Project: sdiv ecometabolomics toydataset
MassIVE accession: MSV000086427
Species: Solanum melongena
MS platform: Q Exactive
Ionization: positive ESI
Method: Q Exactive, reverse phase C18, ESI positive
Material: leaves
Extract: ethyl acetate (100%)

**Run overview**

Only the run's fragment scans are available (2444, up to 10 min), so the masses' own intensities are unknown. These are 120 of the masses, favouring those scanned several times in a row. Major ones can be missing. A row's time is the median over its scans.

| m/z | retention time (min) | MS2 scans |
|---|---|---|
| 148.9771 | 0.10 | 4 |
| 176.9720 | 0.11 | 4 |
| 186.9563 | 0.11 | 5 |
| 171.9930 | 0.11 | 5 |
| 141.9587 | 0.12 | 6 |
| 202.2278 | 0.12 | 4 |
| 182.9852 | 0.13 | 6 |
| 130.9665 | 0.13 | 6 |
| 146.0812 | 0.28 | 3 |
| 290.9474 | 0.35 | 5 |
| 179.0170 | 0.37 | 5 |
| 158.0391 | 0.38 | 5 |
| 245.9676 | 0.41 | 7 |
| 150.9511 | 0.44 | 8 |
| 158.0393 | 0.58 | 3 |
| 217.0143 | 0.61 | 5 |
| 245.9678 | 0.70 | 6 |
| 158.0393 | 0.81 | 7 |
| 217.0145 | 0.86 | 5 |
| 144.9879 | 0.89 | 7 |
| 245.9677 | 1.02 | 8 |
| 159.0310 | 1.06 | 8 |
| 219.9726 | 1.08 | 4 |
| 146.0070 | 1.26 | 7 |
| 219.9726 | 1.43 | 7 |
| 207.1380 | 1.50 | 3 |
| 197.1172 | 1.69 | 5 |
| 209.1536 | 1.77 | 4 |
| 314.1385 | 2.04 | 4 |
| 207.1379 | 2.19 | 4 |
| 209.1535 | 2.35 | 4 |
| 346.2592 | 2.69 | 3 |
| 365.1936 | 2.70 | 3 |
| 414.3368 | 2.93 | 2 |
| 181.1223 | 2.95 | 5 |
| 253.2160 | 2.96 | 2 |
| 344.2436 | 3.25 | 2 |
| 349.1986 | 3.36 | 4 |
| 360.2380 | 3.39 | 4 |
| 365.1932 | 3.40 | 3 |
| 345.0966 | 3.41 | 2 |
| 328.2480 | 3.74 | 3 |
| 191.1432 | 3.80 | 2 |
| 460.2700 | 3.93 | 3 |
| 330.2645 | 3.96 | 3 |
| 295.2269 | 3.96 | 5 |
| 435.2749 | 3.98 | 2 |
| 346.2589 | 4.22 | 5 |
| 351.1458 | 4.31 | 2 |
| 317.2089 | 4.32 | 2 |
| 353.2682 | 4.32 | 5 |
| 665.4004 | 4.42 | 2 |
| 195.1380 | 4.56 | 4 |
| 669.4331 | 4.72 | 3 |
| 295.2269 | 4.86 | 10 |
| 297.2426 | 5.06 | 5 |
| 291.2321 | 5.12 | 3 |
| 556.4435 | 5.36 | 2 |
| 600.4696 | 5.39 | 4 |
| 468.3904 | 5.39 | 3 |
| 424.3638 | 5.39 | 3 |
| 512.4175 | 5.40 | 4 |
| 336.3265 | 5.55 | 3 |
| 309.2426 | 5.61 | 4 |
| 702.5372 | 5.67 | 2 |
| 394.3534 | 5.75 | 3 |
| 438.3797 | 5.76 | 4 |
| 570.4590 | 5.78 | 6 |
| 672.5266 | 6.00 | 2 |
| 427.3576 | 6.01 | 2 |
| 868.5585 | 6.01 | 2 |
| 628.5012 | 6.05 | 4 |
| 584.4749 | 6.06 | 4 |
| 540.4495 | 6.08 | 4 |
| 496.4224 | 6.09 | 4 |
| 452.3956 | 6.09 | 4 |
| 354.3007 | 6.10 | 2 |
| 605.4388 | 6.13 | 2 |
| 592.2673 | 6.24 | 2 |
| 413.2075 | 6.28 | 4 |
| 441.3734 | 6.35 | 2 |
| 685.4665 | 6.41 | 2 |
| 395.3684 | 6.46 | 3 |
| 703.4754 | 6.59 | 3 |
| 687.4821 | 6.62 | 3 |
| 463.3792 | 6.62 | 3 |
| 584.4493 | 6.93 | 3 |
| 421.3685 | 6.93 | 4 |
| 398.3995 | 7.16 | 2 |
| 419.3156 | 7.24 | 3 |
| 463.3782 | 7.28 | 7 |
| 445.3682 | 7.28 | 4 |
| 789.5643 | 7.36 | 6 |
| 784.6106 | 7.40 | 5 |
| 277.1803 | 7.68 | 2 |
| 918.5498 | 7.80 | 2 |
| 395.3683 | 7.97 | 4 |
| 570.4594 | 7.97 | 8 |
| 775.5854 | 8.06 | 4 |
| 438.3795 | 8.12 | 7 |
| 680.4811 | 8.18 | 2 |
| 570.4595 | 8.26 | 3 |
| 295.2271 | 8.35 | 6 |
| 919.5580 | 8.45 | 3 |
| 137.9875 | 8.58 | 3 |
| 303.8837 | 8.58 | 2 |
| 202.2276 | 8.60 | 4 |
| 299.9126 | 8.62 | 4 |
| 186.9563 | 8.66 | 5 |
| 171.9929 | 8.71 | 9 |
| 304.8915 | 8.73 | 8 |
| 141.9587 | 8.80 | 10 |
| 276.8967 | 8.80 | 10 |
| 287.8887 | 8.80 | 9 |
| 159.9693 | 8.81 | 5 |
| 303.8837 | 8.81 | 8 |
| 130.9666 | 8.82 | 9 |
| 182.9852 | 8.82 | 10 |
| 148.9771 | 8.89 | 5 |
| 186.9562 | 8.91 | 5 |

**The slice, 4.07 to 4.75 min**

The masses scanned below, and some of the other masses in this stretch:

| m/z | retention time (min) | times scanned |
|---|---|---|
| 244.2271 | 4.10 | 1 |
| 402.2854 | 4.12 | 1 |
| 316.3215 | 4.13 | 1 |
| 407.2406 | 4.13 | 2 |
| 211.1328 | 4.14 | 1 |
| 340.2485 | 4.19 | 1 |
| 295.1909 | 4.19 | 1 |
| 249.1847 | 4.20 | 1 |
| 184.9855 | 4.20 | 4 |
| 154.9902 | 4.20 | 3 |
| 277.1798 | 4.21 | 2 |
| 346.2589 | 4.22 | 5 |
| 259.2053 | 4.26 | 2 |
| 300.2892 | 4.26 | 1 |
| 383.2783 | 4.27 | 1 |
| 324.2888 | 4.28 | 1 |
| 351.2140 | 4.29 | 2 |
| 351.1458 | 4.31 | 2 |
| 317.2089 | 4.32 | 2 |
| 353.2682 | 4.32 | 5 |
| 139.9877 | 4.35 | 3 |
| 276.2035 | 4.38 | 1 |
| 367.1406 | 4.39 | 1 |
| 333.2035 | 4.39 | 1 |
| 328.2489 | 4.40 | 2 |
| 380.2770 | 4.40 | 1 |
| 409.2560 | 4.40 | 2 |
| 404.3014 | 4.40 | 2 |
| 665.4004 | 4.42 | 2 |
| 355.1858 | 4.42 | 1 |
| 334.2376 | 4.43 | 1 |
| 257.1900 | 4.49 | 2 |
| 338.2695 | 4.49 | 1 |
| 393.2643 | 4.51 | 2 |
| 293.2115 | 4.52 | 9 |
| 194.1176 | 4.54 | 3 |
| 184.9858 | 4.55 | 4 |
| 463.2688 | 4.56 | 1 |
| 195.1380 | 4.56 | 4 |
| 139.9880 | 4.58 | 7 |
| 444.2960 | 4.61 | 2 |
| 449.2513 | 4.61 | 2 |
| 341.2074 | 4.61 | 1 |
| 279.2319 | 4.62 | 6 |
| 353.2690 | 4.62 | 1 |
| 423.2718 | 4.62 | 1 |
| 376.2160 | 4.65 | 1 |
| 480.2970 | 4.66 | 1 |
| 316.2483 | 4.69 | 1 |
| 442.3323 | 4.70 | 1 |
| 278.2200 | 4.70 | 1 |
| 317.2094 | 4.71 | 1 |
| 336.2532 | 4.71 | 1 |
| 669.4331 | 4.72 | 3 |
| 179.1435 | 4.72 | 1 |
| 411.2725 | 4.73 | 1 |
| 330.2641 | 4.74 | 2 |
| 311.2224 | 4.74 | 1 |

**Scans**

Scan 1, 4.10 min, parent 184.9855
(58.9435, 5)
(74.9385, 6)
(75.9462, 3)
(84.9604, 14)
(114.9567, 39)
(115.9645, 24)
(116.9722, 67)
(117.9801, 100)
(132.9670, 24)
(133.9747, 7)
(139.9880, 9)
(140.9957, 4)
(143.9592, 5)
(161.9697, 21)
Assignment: Reads as inorganic or metal-containing ion. Estimated probability 0.80.

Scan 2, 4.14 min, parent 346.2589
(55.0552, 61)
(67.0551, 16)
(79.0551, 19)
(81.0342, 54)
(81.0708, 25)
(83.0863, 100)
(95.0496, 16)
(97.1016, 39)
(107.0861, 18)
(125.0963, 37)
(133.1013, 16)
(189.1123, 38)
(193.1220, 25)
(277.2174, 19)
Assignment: C18H36NO5+; most likely C18H32O5 as [M+NH4]+. No structure assigned. Estimated probability 0.85.
Fragment ions:
  55.0552 C4H7+
  67.0551 C5H7+
  79.0551 C6H7+
  81.0342 C5H5O+
  81.0708 C6H9+
  83.0863 C6H11+
  95.0496 C6H7O+
  97.1016 C7H13+
  107.0861 C8H11+
  125.0963 C8H13O+
  133.1013 C10H13+
  189.1123 C9H17O4+

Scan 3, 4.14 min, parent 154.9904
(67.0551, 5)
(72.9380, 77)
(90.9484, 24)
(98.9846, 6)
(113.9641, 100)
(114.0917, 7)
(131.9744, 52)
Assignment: Reads as inorganic or metal-containing ion. Estimated probability 0.80.

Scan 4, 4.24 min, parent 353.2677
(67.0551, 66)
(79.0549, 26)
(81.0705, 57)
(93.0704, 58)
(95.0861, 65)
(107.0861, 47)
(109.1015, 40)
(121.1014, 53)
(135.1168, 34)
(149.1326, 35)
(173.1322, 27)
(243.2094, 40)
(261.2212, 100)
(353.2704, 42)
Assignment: A weak lead: MG 18:3, C21H36O4, [M+H]+. Estimated probability 0.51.
Fragment ions:
  67.0551 C5H7+
  79.0549 C6H7+
  81.0705 C6H9+
  93.0704 C7H9+
  95.0861 C7H11+
  107.0861 C8H11+
  109.1015 C8H13+
  121.1014 C9H13+
  135.1168 C10H15+
  149.1326 C11H17+
  173.1322 C13H17+
  261.2212 C18H29O+ (C3H8O3 lost)
  353.2704 C21H37O4+ precursor

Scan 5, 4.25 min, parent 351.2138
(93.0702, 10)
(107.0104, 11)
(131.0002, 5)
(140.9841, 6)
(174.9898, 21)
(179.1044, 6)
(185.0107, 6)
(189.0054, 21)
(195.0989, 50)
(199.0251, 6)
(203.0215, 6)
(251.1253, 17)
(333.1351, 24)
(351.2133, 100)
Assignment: Comes out with scan 2, and the two masses fit one molecule, C18H32O5, as [M+NH4]+ there and [M+Na]+ here. From this scan alone: By mass alone: 93.0702 C7H9+.

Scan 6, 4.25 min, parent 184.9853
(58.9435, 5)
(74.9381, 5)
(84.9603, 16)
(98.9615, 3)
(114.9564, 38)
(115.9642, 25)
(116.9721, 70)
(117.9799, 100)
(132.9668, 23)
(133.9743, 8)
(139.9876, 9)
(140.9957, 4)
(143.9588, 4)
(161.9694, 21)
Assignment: Reads as inorganic or metal-containing ion. Estimated probability 0.80.

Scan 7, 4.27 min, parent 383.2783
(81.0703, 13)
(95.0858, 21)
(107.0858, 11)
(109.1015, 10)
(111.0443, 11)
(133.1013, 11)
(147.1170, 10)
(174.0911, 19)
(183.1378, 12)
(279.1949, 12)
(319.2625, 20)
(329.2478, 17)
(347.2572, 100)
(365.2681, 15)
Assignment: Ion formula C22H39O5+; adduct and structure open.

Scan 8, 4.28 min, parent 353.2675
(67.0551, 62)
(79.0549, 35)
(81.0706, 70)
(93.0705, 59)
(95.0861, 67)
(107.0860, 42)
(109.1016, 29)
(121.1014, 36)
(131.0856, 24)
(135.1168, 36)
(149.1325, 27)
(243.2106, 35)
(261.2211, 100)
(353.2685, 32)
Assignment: Ion formula C21H37O4+; adduct and structure open. Estimated probability 1.00. Likely class: Fatty Acyls.
Fragment ions:
  67.0551 C5H7+
  79.0549 C6H7+
  81.0706 C6H9+
  93.0705 C7H9+
  95.0861 C7H11+
  107.0860 C8H11+
  109.1016 C8H13+
  121.1014 C9H13+
  131.0856 C10H11+
  135.1168 C10H15+
  149.1325 C11H17+
  353.2685 C21H37O4+ precursor

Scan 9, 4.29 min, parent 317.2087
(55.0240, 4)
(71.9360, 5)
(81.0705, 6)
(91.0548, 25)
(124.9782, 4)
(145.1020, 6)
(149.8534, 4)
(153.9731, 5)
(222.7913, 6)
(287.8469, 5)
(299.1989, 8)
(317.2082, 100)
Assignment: C18H30NaO3+; most likely C18H30O3 as [M+Na]+. No structure assigned. Estimated probability 0.71.
Fragment ions:
  81.0705 C6H9+
  91.0548 C7H7+
  145.1020 C11H13+
  299.1989 C18H28NaO2+ (H2O lost)
  317.2082 C18H30NaO3+ precursor

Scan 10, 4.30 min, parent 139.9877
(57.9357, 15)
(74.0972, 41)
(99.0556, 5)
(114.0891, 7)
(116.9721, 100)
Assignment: Reads as inorganic or metal-containing ion. This scan alone may not settle the call. Estimated probability 0.78.

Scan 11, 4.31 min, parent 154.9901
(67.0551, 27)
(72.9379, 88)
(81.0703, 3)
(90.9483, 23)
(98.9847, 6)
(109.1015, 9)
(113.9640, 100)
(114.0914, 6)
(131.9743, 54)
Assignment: Reads as inorganic or metal-containing ion. Estimated probability 0.80.

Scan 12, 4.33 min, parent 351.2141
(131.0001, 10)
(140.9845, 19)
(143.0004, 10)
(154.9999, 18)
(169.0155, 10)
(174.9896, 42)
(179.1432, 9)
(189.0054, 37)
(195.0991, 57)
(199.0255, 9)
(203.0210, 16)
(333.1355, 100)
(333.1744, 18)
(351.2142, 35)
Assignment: Comes out with scan 2, and together they fit one molecule, C18H32O5, as [M+NH4]+ there and [M+Na]+ here. So this ion is probably C18H32NaO5+.

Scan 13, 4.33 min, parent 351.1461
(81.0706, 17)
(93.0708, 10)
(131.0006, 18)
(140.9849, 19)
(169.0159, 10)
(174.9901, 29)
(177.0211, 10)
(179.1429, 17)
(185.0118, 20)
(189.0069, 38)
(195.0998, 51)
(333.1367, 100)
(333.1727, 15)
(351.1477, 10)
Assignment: Formula candidates: C14H24N4NaO3S+, score 0.09. Losses from the precursor: H2O to 333.1367. By mass alone: 93.0708 C7H9+, 81.0706 C6H9+.

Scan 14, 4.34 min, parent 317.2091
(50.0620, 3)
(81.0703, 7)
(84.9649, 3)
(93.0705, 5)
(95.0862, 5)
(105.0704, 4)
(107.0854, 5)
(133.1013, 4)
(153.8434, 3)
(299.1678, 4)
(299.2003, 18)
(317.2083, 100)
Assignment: Best ion formula, uncertain: C18H30NaO3+. Estimated probability 0.79.
Fragment ions:
  81.0703 C6H9+
  93.0705 C7H9+
  95.0862 C7H11+
  105.0704 C8H9+
  107.0854 C8H11+
  133.1013 C10H13+
  299.2003 C18H28NaO2+ (H2O lost)
  317.2083 C18H30NaO3+ precursor

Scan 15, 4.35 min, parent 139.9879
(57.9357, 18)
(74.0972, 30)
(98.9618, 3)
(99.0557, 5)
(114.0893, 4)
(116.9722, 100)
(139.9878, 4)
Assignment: Reads as inorganic or metal-containing ion. This scan alone may not settle the call. Estimated probability 0.78.

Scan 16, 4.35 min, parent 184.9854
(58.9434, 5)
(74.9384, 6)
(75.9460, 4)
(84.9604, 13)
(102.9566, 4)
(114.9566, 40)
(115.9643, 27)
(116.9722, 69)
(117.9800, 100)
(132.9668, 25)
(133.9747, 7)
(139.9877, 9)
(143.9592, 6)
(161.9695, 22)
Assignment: Reads as inorganic or metal-containing ion. Estimated probability 0.80.

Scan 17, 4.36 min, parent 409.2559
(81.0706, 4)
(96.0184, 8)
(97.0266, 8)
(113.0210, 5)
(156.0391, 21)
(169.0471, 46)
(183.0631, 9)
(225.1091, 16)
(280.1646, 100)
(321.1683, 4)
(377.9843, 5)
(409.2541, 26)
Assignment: Best ion formula, uncertain: C21H38NaO6+. Estimated probability 0.60.
Fragment ions:
  81.0706 C6H9+
  97.0266 C3H6NaO2+
  113.0210 C3H6NaO3+
  169.0471 C6H10NaO4+
  183.0631 C7H12NaO4+
  409.2541 C21H38NaO6+ precursor

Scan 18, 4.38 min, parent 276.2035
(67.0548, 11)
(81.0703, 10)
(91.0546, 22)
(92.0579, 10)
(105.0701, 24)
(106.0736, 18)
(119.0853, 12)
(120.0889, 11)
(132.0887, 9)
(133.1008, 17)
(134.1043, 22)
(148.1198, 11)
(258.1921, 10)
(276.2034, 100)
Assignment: Best ion formula, uncertain: C18H27O2+. What was isolated is the M+1 isotope of that ion. Estimated probability 0.75.

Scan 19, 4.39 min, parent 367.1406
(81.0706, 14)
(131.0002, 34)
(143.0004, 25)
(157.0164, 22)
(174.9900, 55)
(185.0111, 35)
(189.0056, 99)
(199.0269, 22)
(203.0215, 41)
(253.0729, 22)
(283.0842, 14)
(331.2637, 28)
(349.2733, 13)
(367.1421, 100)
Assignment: By mass alone: 81.0706 C6H9+.

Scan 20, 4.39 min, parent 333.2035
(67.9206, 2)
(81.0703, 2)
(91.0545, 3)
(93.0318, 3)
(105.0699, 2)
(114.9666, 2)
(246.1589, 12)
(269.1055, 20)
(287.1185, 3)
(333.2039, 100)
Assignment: Best ion formula, uncertain: C18H30NaO4+. This scan alone may not settle the call.

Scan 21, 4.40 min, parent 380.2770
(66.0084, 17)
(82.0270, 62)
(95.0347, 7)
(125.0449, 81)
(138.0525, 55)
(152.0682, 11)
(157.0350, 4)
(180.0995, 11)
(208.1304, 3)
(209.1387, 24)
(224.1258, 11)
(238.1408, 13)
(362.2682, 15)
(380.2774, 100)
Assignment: Formula candidates: C20H39NNaO4+, score 0.15. Losses from the precursor: H2O to 362.2682.

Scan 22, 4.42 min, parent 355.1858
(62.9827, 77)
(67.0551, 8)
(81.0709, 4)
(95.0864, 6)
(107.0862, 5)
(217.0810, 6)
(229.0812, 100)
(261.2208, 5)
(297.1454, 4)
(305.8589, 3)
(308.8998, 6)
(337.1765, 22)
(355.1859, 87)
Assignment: Losses from the precursor: H2O to 337.1765. By mass alone: 95.0864 C7H11+, 67.0551 C5H7+.

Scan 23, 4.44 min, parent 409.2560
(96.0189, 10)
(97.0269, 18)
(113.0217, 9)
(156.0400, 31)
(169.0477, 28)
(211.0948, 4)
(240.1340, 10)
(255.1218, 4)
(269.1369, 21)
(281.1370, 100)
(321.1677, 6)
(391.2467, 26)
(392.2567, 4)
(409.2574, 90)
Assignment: Best ion formula, uncertain: C21H38NaO6+. Estimated probability 0.67.
Fragment ions:
  97.0269 C3H6NaO2+
  113.0217 C3H6NaO3+
  169.0477 C6H10NaO4+
  211.0948 C9H16NaO4+
  255.1218 C11H20NaO5+
  269.1369 C12H22NaO5+
  281.1370 C13H22NaO5+
  321.1677 C16H26NaO5+ (C5H12O lost)
  391.2467 C21H36NaO5+ (H2O lost)
  409.2574 C21H38NaO6+ precursor

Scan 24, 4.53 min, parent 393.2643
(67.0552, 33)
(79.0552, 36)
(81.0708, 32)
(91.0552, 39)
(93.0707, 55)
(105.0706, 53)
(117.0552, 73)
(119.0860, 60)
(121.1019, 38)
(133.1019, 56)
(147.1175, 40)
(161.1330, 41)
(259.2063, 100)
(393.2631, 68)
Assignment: Ion formula C23H37O5+; adduct and structure open. Estimated probability 1.00.
Fragment ions:
  67.0552 C5H7+
  79.0552 C6H7+
  81.0708 C6H9+
  91.0552 C7H7+
  93.0707 C7H9+
  105.0706 C8H9+
  117.0552 C5H9O3+
  119.0860 C9H11+
  121.1019 C9H13+
  133.1019 C10H13+
  147.1175 C11H15+
  161.1330 C12H17+
  259.2063 C18H27O+
  393.2631 C23H37O5+ precursor

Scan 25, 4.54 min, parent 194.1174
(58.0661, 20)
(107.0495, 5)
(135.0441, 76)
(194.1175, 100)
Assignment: C11H16NO2+; most likely C11H16NO2 as [M]+. No structure assigned. Estimated probability 0.88.
Fragment ions:
  58.0661 C3H8N+
  107.0495 C7H7O+ (C4H9NO lost)
  135.0441 C8H7O2+ (C3H9N lost)
  194.1175 C11H16NO2+ precursor
Possible structures for C11H16NO2 [M]+ (probability):
  (4-carboxyphenyl)methyl-trimethylazanium, C[N+](C)(C)Cc1ccc(C(=O)O)cc1 (57%)
  (3-carboxyphenyl)methyl-trimethylazanium, C[N+](C)(C)Cc1cccc(C(=O)O)c1 (6%)
  something else (37%)

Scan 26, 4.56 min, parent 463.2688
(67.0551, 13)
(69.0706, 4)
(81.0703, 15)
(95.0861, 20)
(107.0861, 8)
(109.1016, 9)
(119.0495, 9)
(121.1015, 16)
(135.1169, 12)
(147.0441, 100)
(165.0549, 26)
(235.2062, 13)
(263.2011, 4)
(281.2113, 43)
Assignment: C26H39O7+; most likely C26H38O7 as [M+H]+. No structure assigned. This scan alone may not settle the call. Estimated probability 0.85.
Fragment ions:
  67.0551 C5H7+
  69.0706 C5H9+
  81.0703 C6H9+
  95.0861 C7H11+
  107.0861 C8H11+
  109.1016 C8H13+
  119.0495 C8H7O+
  121.1015 C9H13+
  135.1169 C10H15+
  147.0441 C9H7O2+
  165.0549 C9H9O3+
  235.2062 C16H27O+
  263.2011 C17H27O2+
  281.2113 C17H29O3+

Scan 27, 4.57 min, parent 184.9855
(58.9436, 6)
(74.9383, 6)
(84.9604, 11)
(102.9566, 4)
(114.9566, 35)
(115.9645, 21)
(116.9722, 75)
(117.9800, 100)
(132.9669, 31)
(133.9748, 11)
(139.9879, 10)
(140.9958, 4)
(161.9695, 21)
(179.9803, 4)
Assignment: Reads as inorganic or metal-containing ion. Estimated probability 0.80.

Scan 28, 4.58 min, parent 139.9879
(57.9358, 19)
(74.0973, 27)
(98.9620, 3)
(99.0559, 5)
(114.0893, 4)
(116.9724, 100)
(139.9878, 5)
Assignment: Reads as inorganic or metal-containing ion. This scan alone may not settle the call. Estimated probability 0.78.

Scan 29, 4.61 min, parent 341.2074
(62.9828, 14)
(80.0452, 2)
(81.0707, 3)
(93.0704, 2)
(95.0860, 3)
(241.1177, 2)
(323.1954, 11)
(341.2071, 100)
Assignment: By mass alone: 95.0860 C7H11+, 93.0704 C7H9+, 81.0707 C6H9+.

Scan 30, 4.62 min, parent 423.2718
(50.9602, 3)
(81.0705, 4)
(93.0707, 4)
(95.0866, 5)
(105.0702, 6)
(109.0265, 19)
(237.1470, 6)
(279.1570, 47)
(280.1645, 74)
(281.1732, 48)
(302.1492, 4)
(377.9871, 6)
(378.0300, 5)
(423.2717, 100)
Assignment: Best ion formula, uncertain: C22H40NaO6+. Estimated probability 0.65.
Fragment ions:
  81.0705 C6H9+
  93.0707 C7H9+
  95.0866 C7H11+
  105.0702 C8H9+
  109.0265 C4H6NaO2+
  237.1470 C12H22NaO3+
  279.1570 C14H24NaO4+
  281.1732 C14H26NaO4+
  423.2717 C22H40NaO6+ precursor

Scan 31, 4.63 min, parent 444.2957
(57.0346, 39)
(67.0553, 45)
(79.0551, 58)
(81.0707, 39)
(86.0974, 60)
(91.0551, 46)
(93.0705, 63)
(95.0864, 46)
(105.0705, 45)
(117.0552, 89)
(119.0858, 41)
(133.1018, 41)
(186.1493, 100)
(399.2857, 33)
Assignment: Ion formula C23H42NO7+; adduct and structure open. Estimated probability 0.99.
Fragment ions:
  57.0346 C3H5O+
  67.0553 C5H7+
  79.0551 C6H7+
  81.0707 C6H9+
  91.0551 C7H7+
  93.0705 C7H9+
  95.0864 C7H11+
  105.0705 C8H9+
  117.0552 C5H9O3+
  119.0858 C9H11+
  133.1018 C10H13+
  186.1493 C10H20NO2+

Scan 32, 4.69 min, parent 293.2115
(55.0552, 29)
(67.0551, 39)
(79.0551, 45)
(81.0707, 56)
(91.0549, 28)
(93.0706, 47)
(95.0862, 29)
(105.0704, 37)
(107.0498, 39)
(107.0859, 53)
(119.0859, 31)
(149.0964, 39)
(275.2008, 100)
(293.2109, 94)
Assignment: Ion formula C18H29O3+; adduct and structure open. Estimated probability 1.00.
Fragment ions:
  55.0552 C4H7+
  67.0551 C5H7+
  79.0551 C6H7+
  81.0707 C6H9+
  91.0549 C7H7+
  93.0706 C7H9+
  95.0862 C7H11+
  105.0704 C8H9+
  107.0498 C7H7O+
  107.0859 C8H11+
  119.0859 C9H11+
  149.0964 C10H13O+
  275.2008 C18H27O2+ (H2O lost)
  293.2109 C18H29O3+ precursor

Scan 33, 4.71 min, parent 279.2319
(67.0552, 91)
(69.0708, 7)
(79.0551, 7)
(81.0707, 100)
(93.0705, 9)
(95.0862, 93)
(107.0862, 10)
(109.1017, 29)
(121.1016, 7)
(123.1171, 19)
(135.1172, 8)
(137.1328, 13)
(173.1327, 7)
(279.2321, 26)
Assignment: Ion formula C18H31O2+; adduct and structure open. Estimated probability 1.00. Likely class: Fatty Acyls.
Fragment ions:
  67.0552 C5H7+
  69.0708 C5H9+
  79.0551 C6H7+
  81.0707 C6H9+
  93.0705 C7H9+
  95.0862 C7H11+
  107.0862 C8H11+
  109.1017 C8H13+
  121.1016 C9H13+
  123.1171 C9H15+
  135.1172 C10H15+
  137.1328 C10H17+
  279.2321 C18H31O2+ precursor

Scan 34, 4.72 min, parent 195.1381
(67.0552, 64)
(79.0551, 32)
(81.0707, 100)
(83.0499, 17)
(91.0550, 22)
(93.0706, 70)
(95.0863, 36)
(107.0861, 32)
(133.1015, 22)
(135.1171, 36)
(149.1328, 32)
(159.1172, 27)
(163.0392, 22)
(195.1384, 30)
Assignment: Ion formula C12H19O2+; adduct and structure open. Estimated probability 1.00.
Fragment ions:
  67.0552 C5H7+
  79.0551 C6H7+
  81.0707 C6H9+
  83.0499 C5H7O+
  91.0550 C7H7+
  93.0706 C7H9+
  95.0863 C7H11+
  107.0861 C8H11+ (C4H8O2 lost)
  133.1015 C10H13+ (C2H6O2 lost)
  135.1171 C10H15+ (C2H4O2 lost)
  149.1328 C11H17+ (CH2O2 lost)
  159.1172 C12H15+ (2 H2O lost)
  195.1384 C12H19O2+ precursor

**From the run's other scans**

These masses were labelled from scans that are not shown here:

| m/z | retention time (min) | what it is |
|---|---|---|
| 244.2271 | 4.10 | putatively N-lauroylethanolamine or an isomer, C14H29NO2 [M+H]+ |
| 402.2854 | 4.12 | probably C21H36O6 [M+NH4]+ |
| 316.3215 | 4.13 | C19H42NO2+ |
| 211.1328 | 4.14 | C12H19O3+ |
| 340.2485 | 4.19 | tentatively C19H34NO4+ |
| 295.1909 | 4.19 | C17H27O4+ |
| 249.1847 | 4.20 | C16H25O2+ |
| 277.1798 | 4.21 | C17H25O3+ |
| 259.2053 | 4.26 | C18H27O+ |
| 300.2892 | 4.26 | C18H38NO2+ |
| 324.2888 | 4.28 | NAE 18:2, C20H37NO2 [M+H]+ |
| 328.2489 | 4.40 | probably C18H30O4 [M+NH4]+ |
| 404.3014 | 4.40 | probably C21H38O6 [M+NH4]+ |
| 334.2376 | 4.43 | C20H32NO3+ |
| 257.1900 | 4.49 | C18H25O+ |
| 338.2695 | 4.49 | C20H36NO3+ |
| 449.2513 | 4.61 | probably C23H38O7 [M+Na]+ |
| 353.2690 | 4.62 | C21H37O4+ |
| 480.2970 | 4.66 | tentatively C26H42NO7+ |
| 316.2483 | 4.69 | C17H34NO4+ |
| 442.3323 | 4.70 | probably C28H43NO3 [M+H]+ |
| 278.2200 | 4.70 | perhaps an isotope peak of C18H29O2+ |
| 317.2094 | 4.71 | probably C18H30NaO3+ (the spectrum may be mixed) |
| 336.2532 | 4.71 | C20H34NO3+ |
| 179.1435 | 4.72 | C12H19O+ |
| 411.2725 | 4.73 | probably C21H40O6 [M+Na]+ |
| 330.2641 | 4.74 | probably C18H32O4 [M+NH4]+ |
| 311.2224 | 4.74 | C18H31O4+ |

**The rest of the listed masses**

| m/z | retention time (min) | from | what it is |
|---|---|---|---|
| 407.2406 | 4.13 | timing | probably [M+Na]+ of the molecule that gives 402.2854 (C21H36O6) |
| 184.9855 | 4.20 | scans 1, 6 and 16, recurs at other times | probably an inorganic or metal-containing ion (perhaps background, or a peak's tail) |
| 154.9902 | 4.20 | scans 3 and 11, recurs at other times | probably an inorganic or metal-containing ion (perhaps background, or a peak's tail) |
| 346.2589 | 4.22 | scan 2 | probably C18H32O5 [M+NH4]+ |
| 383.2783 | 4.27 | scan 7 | probably C22H39O5+ |
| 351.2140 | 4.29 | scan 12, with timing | probably [M+Na]+ of the molecule that gives 346.2589 (C18H32O5) |
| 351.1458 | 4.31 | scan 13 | not assigned |
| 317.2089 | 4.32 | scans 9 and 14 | probably C18H30O3 [M+Na]+ |
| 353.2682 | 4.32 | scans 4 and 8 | tentatively MG 18:3, C21H36O4 [M+H]+ |
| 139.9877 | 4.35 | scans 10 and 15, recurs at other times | probably an inorganic or metal-containing ion (perhaps background, or a peak's tail) |
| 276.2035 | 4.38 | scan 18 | perhaps an isotope peak of C18H27O2+ |
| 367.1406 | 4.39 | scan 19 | not assigned |
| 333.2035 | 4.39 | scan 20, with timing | probably [M+Na]+ of the molecule that gives 328.2489 (C18H30O4) |
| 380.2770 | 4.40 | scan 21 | not assigned |
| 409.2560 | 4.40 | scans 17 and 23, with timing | probably [M+Na]+ of the molecule that gives 404.3014 (C21H38O6) |
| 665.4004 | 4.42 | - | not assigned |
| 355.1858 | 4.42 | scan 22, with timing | probably [M+2Na-H]+ of the molecule that gives 328.2489 (C18H30O4) |
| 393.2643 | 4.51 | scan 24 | C23H37O5+ |
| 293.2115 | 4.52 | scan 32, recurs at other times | C18H29O3+ (perhaps background, or a peak's tail) |
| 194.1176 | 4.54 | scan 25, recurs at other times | probably C11H16NO2 [M]+ (perhaps background, or a peak's tail) |
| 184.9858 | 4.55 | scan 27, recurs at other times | probably an inorganic or metal-containing ion (perhaps background, or a peak's tail) |
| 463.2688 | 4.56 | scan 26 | probably C26H38O7 [M+H]+ |
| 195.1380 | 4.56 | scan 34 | C12H19O2+ |
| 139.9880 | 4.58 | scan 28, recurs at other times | probably an inorganic or metal-containing ion (perhaps background, or a peak's tail) |
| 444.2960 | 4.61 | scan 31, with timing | probably [M+NH4]+ of the molecule that gives 449.2513 (C23H38O7) |
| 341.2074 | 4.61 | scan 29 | not assigned |
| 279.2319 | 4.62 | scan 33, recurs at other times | C18H31O2+ (perhaps background, or a peak's tail) |
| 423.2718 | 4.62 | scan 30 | tentatively C22H40NaO6+ |
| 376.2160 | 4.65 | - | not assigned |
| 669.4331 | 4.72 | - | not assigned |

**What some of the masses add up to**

- At 4.12 min, 2 masses probably come from one molecule, C21H36O6: 402.2854 [M+NH4]+ and 407.2406 [M+Na]+.
- At 4.22 min, 2 masses probably come from one molecule, C18H32O5: 346.2589 [M+NH4]+ and 351.2140 [M+Na]+.
- At 4.40 min, 3 masses probably come from one molecule, C18H30O4: 328.2489 [M+NH4]+, 333.2035 [M+Na]+ and 355.1858 [M+2Na-H]+.
- At 4.40 min, 2 masses probably come from one molecule, C21H38O6: 404.3014 [M+NH4]+ and 409.2560 [M+Na]+.
- At 4.61 min, 2 masses probably come from one molecule, C23H38O7: 449.2513 [M+Na]+ and 444.2960 [M+NH4]+.